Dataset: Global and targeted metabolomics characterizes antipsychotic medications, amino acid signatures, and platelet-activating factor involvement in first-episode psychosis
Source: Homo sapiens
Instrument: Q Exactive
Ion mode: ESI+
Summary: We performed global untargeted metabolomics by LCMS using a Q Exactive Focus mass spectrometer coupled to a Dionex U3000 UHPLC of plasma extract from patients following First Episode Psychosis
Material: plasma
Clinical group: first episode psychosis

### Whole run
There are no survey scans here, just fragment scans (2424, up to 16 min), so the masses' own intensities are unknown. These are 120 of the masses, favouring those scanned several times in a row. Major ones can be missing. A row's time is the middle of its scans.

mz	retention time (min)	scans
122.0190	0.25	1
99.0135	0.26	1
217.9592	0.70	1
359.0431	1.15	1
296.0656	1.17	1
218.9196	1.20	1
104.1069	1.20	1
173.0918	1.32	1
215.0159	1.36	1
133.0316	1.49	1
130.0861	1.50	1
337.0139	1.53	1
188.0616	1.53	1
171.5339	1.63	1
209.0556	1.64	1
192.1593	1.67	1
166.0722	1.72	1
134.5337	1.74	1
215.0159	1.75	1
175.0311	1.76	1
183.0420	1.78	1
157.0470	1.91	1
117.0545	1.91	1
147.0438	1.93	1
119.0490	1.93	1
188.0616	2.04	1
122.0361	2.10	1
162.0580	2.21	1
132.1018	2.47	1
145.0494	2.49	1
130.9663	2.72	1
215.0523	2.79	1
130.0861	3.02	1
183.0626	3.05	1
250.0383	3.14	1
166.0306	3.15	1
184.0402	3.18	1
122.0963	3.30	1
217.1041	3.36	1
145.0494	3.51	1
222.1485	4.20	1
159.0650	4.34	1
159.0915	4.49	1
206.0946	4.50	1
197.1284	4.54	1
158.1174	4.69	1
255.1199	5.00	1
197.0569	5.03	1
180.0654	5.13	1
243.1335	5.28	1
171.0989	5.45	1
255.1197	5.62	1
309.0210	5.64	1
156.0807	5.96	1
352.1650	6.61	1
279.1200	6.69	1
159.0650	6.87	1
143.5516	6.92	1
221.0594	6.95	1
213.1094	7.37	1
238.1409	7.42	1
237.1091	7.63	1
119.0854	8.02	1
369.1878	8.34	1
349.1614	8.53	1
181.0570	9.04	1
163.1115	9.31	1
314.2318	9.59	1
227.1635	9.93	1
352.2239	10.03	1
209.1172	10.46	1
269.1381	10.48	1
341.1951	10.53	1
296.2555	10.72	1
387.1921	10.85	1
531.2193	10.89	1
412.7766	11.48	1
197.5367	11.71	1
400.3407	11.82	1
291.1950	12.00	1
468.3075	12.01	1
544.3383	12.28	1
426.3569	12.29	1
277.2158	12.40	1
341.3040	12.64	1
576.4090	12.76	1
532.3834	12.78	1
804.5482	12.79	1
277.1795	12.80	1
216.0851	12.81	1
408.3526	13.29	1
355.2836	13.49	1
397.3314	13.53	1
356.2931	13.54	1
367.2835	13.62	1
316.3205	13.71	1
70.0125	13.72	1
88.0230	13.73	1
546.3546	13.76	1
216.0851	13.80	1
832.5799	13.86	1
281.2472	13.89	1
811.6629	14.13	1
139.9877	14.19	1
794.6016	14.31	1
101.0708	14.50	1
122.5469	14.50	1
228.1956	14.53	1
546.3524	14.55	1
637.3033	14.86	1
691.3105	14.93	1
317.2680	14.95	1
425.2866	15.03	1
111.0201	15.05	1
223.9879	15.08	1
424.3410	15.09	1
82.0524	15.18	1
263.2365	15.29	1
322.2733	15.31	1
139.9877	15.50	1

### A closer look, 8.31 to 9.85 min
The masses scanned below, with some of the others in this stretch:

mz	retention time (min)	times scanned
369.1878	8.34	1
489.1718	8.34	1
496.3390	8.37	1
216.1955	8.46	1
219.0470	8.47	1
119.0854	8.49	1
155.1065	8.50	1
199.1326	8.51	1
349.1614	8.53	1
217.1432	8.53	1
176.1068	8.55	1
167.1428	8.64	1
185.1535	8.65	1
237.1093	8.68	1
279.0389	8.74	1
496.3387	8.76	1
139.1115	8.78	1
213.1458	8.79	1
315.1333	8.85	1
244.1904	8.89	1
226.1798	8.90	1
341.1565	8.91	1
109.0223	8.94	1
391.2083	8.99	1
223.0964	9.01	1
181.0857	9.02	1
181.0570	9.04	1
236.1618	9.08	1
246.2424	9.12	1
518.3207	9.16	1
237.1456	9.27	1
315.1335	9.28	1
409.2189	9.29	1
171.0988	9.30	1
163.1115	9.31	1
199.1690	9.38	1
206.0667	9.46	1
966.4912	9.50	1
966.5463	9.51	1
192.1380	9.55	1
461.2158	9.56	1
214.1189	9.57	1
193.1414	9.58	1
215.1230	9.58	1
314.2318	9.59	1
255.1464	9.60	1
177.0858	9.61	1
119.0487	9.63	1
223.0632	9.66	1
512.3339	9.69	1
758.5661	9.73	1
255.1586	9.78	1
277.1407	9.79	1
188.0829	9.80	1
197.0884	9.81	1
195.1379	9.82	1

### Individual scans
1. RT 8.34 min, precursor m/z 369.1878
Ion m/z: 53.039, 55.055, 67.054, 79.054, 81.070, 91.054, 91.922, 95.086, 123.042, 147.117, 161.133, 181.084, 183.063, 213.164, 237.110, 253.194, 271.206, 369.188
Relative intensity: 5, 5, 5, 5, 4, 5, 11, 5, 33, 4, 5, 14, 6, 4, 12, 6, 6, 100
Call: C17H30NaO7+; most likely C17H30O7 as [M+Na]+. No structure assigned. This scan alone may not settle the call. (p = 0.82).
Assigned peaks: 53.039: C4H5+; 55.055: C4H7+; 67.054: C5H7+; 79.054: C6H7+; 81.070: C6H9+; 91.054: C7H7+; 95.086: C7H11+; 123.042: C5H8NaO2+; 147.117: C11H15+; 161.133: C12H17+; 181.084: C8H14NaO3+; 183.063: C7H12NaO4+; 213.164: C16H21+; 237.110: C11H18NaO4+; 369.188: C17H30NaO7+ (precursor)

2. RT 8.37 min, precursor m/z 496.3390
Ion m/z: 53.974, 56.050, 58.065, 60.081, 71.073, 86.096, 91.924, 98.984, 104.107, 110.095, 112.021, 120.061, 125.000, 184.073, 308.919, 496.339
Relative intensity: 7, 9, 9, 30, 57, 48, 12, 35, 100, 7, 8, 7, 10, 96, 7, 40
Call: lysophosphatidylcholine; LPC 16:0; C24H50NO7P; [M+H]+. The spectrum gives chain length, not branching or attachment site.
Assigned peaks: 56.050: C3H6N+; 58.065: C3H8N+; 60.081: C3H10N+; 86.096: C5H12N+; 98.984: H4O4P+; 104.107: C5H14NO+; 125.000: C2H6O4P+; 184.073: C5H15NO4P+; 496.339: C24H51NO7P+ (precursor)

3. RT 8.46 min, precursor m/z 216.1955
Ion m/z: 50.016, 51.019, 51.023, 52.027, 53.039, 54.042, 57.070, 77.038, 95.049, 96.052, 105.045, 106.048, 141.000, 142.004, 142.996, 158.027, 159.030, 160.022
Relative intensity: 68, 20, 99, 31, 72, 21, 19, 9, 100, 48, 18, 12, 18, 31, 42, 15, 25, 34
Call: Ion formula C12H26NO2+; adduct and structure open. Another ion of the same compound would help confirm this. (p = 0.94).
Assigned peaks: 50.016: C4H2+•; 51.023: C4H3+; 53.039: C4H5+; 57.070: C4H9+; 77.038: C6H5+; 95.049: C6H7O+

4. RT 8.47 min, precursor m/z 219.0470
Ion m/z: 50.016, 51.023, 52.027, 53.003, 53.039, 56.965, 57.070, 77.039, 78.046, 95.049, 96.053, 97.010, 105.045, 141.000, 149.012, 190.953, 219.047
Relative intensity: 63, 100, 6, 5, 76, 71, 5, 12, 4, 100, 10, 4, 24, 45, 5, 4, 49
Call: Best structure, with high confidence: Diphenylsulfone, O=S(=O)(c1ccccc1)c1ccccc1 (C12H10O2S, [M+H]+). (p = 0.93). Likely class: Benzene and substituted derivatives.
Structure candidates for C12H10O2S [M+H]+, most likely first: Diphenylsulfone, O=S(=O)(c1ccccc1)c1ccccc1: 93%; none of these: 7%
Assigned peaks: 50.016: C4H2+•; 51.023: C4H3+; 53.003: C3HO+; 53.039: C4H5+; 77.039: C6H5+ phenyl; 95.049: C6H7O+; 97.010: C5H5S+; 141.000: C6H5O2S+ (piece *S(=O)(=O)c1ccccc1); 219.047: C12H11O2S+ (precursor)

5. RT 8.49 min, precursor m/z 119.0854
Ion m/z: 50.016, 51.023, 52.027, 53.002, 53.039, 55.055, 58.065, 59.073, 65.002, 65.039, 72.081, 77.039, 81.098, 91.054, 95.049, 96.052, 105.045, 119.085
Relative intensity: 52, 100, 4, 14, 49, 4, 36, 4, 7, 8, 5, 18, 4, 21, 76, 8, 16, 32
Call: Ion formula C9H11+; adduct and structure open. (p = 0.98).
Assigned peaks: 50.016: C4H2+•; 51.023: C4H3+; 53.039: C4H5+; 65.039: C5H5+; 77.039: C6H5+; 91.054: C7H7+; 119.085: C9H11+ (precursor)

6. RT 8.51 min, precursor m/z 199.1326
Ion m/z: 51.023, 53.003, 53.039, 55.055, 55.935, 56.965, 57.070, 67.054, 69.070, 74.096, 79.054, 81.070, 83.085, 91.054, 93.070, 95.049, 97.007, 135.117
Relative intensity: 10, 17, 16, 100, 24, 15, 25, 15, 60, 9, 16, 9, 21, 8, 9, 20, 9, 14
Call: Ion formula C11H19O3+; adduct and structure open. (p = 0.99).
Assigned peaks: 51.023: C4H3+; 53.003: C3HO+; 53.039: C4H5+; 55.055: C4H7+; 57.070: C4H9+; 67.054: C5H7+; 69.070: C5H9+; 79.054: C6H7+; 81.070: C6H9+; 83.085: C6H11+; 91.054: C7H7+; 93.070: C7H9+; 95.049: C6H7O+; 135.117: C10H15+

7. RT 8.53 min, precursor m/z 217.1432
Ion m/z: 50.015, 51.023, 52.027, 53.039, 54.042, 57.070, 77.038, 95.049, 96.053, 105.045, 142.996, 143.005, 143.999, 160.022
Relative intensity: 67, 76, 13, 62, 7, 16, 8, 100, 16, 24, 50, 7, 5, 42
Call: C11H21O4+; most likely C11H20O4 as [M+H]+. No structure assigned. (p = 0.85).
Assigned peaks: 50.015: C4H2+•; 51.023: C4H3+; 53.039: C4H5+; 57.070: C4H9+; 77.038: C6H5+; 95.049: C6H7O+

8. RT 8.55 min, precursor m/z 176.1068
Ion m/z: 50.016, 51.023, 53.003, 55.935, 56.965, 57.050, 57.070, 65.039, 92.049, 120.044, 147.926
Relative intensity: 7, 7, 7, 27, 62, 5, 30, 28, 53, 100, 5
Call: C11H14NO+; most likely C11H13NO as [M+H]+. No structure assigned. (p = 0.81).
Assigned peaks: 51.023: C4H3+; 53.003: C3HO+; 57.070: C4H9+; 65.039: C5H5+; 92.049: C6H6N+; 120.044: C7H6NO+

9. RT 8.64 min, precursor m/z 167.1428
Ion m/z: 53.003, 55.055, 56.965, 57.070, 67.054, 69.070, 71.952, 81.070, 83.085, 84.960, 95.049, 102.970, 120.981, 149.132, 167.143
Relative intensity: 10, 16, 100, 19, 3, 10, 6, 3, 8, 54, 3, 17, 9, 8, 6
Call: Ion formula C11H19O+; adduct and structure open. Another ion of the same compound would help confirm this. Some main peaks are unassigned, so the spectrum may be mixed.

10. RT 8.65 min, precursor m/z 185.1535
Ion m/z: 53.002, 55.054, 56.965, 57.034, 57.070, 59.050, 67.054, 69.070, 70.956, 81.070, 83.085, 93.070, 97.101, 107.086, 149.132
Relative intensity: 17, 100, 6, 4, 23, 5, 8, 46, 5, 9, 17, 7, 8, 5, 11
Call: Ion formula C11H21O2+; adduct and structure open. (p = 1.00). Likely class: Lactones.
Assigned peaks: 53.002: C3HO+; 55.054: C4H7+; 57.034: C3H5O+; 57.070: C4H9+; 59.050: C3H7O+; 67.054: C5H7+; 69.070: C5H9+; 81.070: C6H9+; 83.085: C6H11+; 93.070: C7H9+; 97.101: C7H13+; 107.086: C8H11+; 149.132: C11H17+

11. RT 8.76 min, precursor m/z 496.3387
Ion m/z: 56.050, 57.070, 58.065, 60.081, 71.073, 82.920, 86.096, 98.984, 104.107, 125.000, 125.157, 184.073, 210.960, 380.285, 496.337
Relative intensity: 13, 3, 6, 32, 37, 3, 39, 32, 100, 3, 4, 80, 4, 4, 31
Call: Fragments are those of a lysophosphatidylcholine. Mass fits LPC 16:0, C24H50NO7P, as [M+H]+.
Assigned peaks: 56.050: C3H6N+; 58.065: C3H8N+; 60.081: C3H10N+; 86.096: C5H12N+; 98.984: H4O4P+; 104.107: C5H14NO+; 184.073: C5H15NO4P+; 496.337: C24H51NO7P+ (precursor)

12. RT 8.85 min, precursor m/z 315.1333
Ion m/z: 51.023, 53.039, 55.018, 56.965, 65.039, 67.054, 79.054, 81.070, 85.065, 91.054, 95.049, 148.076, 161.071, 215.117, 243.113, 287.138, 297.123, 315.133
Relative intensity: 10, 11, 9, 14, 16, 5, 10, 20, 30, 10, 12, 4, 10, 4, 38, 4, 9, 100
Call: Ion formula C17H19N2O4+; adduct and structure open. (p = 0.98).
Assigned peaks: 51.023: C4H3+; 53.039: C4H5+; 55.018: C3H3O+; 65.039: C5H5+; 67.054: C5H7+; 79.054: C6H7+; 81.070: C6H9+; 85.065: C5H9O+; 91.054: C7H7+; 95.049: C6H7O+; 148.076: C9H10NO+; 161.071: C9H9N2O+; 215.117: C13H15N2O+; 243.113: C14H15N2O2+; 287.138: C16H19N2O3+; 297.123: C17H17N2O3+; 315.133: C17H19N2O4+ (precursor)

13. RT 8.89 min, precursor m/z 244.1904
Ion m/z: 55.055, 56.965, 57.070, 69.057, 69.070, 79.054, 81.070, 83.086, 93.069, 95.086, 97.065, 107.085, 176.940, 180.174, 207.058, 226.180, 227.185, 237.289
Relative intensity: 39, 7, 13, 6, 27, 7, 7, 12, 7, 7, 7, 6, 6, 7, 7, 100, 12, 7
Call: C13H26NO3+; most likely C13H25NO3 as [M+H]+. No structure assigned. (p = 0.95). Likely class: Fatty Acyls.
Assigned peaks: 55.055: C4H7+; 57.070: C4H9+; 69.070: C5H9+; 79.054: C6H7+; 81.070: C6H9+; 83.086: C6H11+; 93.069: C7H9+; 95.086: C7H11+; 97.065: C6H9O+; 107.085: C8H11+; 180.174: C12H22N+; 226.180: C13H24NO2+

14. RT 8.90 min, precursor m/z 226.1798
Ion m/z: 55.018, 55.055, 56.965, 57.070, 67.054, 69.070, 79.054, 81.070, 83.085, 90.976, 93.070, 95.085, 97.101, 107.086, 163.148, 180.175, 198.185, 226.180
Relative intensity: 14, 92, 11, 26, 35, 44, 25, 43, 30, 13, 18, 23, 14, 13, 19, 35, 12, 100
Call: Comes out with scan 13, and together they fit one molecule, C13H25NO3, as [M+H]+ there and [M+H-H2O]+ here. That would make the ion C13H24NO2+.
Assigned peaks: 55.018: C3H3O+; 55.055: C4H7+; 57.070: C4H9+; 67.054: C5H7+; 69.070: C5H9+; 79.054: C6H7+; 81.070: C6H9+; 83.085: C6H11+; 93.070: C7H9+; 95.085: C7H11+; 97.101: C7H13+; 107.086: C8H11+; 163.148: C12H19+; 180.175: C12H22N+; 226.180: C13H24NO2+ (precursor)

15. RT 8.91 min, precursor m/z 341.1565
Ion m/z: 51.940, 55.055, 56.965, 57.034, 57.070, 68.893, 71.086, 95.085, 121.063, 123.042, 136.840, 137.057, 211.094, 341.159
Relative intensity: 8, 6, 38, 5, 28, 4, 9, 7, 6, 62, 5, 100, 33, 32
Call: Small ions: 95.085 C7H11+, 71.086 C5H11+, 57.070 C4H9+, 57.034 C3H5O+, 55.055 C4H7+.

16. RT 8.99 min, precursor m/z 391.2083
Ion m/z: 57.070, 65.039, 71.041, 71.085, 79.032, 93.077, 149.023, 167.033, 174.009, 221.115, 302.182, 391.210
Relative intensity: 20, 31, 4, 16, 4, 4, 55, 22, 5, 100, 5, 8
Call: C20H32NaO6+; most likely C20H32O6 as [M+Na]+. No structure assigned. (p = 0.92).
Assigned peaks: 57.070: C4H9+; 65.039: C5H5+; 71.085: C5H11+; 149.023: C8H5O3+; 167.033: C8H7O4+; 221.115: C11H18NaO3+; 391.210: C20H32NaO6+ (precursor)

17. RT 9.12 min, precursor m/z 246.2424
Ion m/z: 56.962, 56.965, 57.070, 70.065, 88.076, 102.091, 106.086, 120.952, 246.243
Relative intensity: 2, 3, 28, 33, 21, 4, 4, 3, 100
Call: Ion formula C14H32NO2+; adduct and structure open. (p = 1.00).
Assigned peaks: 57.070: C4H9+; 246.243: C14H32NO2+ (precursor)

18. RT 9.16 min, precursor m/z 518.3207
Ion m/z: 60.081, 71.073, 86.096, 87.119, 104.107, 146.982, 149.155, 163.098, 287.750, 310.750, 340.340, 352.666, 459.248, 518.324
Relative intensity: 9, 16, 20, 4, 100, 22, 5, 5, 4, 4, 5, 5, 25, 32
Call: Lipid LPC 16:0 (C24H50NO7P, [M+Na]+); chains and positions are not fixed. (p = 0.93).
Assigned peaks: 60.081: C3H10N+; 86.096: C5H12N+; 104.107: C5H14NO+; 146.982: C2H5NaO4P+; 459.248: C21H41NaO7P+; 518.324: C24H50NNaO7P+ (precursor)

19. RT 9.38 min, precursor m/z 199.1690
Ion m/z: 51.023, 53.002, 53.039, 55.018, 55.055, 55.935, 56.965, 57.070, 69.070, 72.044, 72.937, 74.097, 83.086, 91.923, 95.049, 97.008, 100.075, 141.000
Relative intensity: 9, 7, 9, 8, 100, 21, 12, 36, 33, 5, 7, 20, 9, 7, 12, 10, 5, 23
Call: C12H23O2+; most likely C12H22O2 as [M+H]+. No structure assigned. (p = 0.94).
Structure candidates for C12H22O2 [M+H]+, most likely first: Citronellyloxyacetaldehyde, CC(C)=CCCC(C)CCOCC=O: 19%; Citronellyl acetate, CC(=O)OCCC(C)CCC=C(C)C: 9%; none of these: 72%
Assigned peaks: 51.023: C4H3+; 53.002: C3HO+; 53.039: C4H5+; 55.018: C3H3O+; 55.055: C4H7+; 57.070: C4H9+; 69.070: C5H9+; 83.086: C6H11+; 95.049: C6H7O+

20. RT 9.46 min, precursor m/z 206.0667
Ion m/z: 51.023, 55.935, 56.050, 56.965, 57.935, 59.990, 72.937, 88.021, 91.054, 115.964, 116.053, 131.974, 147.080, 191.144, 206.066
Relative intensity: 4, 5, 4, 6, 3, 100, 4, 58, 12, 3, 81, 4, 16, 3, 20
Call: Ion formula probably C8H16NOS2+. This spectrum alone may not be enough to confirm it. (p = 0.83).
Structure candidates for C8H15NOS2 [M+H]+, most likely first: oxiran-2-ylmethyl N,N-diethylcarbamodithioate, CCN(CC)C(=S)SCC1CO1: 12%; 2-oxopropyl N,N-diethylcarbamodithioate, CCN(CC)C(=S)SCC(C)=O: 6%; none of these: 82%
Assigned peaks: 59.990: CH2NS+; 88.021: C3H6NS+; 91.054: C7H7+; 116.053: C5H10NS+; 206.066: C8H16NOS2+ (precursor)

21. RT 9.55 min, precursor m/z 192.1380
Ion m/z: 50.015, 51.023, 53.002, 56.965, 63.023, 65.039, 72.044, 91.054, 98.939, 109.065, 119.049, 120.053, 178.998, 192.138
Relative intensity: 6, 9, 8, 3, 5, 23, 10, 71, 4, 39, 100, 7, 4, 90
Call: [M+H]+, C12H17NO, c1(C)cccc(C(=O)N(CC)CC)c1, DEET [level 2] Stereochemistry is not determined. Class: Benzenoids / Benzene and substituted derivatives.
Assigned peaks: 65.039: C5H5+; 72.044: C3H6NO+; 91.054: C7H7+ (piece *c1cccc(C)c1); 109.065: C7H9O+; 119.049: C8H7O+ (piece *C(=O)c1cccc(C)c1); 192.138: C12H18NO+ (precursor)

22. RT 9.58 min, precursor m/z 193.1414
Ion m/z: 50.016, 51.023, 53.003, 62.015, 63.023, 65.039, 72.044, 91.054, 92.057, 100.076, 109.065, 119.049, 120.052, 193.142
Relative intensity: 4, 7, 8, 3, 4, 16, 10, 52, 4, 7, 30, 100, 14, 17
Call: Ion formula C12H18NO+; adduct and structure open. (p = 0.98) Likely class: Benzene and substituted derivatives. The selected precursor is its M+1 isotope peak.

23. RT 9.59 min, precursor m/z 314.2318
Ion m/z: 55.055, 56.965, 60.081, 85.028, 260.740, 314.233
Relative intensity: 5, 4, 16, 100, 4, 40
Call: Ion formula C17H32NO4+; adduct and structure open. (p = 0.94). Likely class: Fatty Acyls.
Assigned peaks: 55.055: C4H7+; 60.081: C3H10N+; 85.028: C4H5O2+; 314.233: C17H32NO4+ (precursor)

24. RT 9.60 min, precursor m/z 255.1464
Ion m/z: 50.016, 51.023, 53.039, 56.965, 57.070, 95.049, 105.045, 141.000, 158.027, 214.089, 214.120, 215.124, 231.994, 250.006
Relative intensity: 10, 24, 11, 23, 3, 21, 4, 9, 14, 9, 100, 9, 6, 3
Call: Small ions: 95.049 C6H7O+, 53.039 C4H5+, 51.023 C4H3+.

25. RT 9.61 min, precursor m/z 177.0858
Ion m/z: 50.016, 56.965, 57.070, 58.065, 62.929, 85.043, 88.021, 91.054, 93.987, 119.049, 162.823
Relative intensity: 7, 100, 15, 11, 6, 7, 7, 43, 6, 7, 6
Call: Small ions: 58.065 C3H8N+.

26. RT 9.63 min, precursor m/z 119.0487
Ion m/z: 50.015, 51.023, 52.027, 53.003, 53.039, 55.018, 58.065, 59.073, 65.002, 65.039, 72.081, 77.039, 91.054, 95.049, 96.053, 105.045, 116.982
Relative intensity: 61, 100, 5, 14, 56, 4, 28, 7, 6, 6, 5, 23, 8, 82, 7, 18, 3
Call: Ion formula C8H7O+; adduct and structure open. (p = 0.96).
Assigned peaks: 50.015: C4H2+•; 51.023: C4H3+; 53.003: C3HO+; 53.039: C4H5+; 55.018: C3H3O+; 65.002: C4HO+; 65.039: C5H5+; 77.039: C6H5+; 91.054: C7H7+

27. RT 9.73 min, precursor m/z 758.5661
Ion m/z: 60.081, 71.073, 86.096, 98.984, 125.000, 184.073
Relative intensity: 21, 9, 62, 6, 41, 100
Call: phosphatidylcholine; PC 34:2; C42H80NO8P; [M+H]+. Sum composition; the individual chains are not resolved.
Assigned peaks: 60.081: C3H10N+; 86.096: C5H12N+; 98.984: H4O4P+; 125.000: C2H6O4P+; 184.073: C5H15NO4P+

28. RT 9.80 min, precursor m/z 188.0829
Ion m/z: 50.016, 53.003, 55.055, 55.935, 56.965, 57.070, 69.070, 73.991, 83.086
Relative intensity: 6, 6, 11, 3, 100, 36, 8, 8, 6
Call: Likely calcium adduct ion: CaC6H16N2O2+. (p = 0.50)

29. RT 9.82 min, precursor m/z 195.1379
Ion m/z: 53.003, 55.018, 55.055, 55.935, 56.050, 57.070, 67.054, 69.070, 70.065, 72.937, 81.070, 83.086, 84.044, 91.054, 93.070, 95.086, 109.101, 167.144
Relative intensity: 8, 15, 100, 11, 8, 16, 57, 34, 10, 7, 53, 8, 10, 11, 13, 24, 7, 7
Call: Ion formula C12H19O2+; adduct and structure open. (p = 1.00).
Assigned peaks: 53.003: C3HO+; 55.018: C3H3O+; 55.055: C4H7+; 57.070: C4H9+; 67.054: C5H7+; 69.070: C5H9+; 81.070: C6H9+; 83.086: C6H11+; 91.054: C7H7+; 93.070: C7H9+; 95.086: C7H11+; 109.101: C8H13+; 167.144: C11H19O+

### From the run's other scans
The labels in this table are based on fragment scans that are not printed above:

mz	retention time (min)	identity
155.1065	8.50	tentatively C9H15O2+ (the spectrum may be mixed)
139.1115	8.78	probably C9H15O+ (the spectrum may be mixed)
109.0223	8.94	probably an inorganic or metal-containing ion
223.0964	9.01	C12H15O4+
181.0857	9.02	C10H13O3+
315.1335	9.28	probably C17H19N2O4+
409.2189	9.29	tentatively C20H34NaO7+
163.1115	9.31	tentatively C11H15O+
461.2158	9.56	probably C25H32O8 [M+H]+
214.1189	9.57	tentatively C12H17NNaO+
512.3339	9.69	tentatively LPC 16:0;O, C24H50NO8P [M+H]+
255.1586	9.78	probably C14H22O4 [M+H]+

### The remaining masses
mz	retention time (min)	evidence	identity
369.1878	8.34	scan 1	probably C17H30O7 [M+Na]+
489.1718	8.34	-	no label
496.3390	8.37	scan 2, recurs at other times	LPC 16:0, C24H50NO7P [M+H]+ (perhaps background, or a peak's tail)
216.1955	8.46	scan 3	probably C12H26NO2+
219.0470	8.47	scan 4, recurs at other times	Diphenylsulfone, C12H10O2S [M+H]+, usually a lab contaminant (perhaps background, or a peak's tail)
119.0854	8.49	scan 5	C9H11+
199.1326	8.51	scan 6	C11H19O3+
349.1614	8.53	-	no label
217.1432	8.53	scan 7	probably C11H20O4 [M+H]+
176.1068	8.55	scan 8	probably C11H13NO [M+H]+
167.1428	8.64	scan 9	probably C11H19O+ (the spectrum may be mixed)
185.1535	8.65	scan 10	C11H21O2+
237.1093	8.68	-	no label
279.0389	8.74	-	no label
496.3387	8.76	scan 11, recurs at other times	LPC 16:0, C24H50NO7P [M+H]+ (perhaps background, or a peak's tail)
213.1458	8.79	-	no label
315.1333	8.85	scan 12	C17H19N2O4+
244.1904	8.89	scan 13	probably C13H25NO3 [M+H]+
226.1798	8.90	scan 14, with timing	probably [M+H-H2O]+ of the molecule that gives 244.1904 (C13H25NO3)
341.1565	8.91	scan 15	no label
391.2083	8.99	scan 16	probably C20H32O6 [M+Na]+
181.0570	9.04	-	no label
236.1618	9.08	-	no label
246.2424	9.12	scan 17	C14H32NO2+
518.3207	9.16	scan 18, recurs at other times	LPC 16:0, C24H50NO7P [M+Na]+ (perhaps background, or a peak's tail)
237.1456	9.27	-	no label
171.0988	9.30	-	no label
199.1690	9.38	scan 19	probably C12H22O2 [M+H]+
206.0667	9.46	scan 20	tentatively C8H16NOS2+
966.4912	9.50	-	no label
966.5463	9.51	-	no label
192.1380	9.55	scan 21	putatively DEET, C12H17NO [M+H]+
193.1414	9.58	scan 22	perhaps an isotope peak of C12H18NO+
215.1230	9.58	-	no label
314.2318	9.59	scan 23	C17H32NO4+
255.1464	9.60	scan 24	no label
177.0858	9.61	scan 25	no label
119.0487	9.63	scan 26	C8H7O+
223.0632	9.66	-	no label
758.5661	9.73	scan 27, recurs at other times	PC 34:2, C42H80NO8P [M+H]+ (perhaps background, or a peak's tail)
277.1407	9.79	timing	probably [M+Na]+ of the molecule that gives 255.1586 (C14H22O4)
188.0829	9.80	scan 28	probably a calcium adduct ion
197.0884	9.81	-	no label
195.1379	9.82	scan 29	C12H19O2+

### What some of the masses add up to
- At 8.89 min, 2 masses probably come from one molecule, C13H25NO3: 244.1904 [M+H]+ and 226.1798 [M+H-H2O]+.
- At 9.78 min, 2 masses probably come from one molecule, C14H22O4: 255.1586 [M+H]+ and 277.1407 [M+Na]+.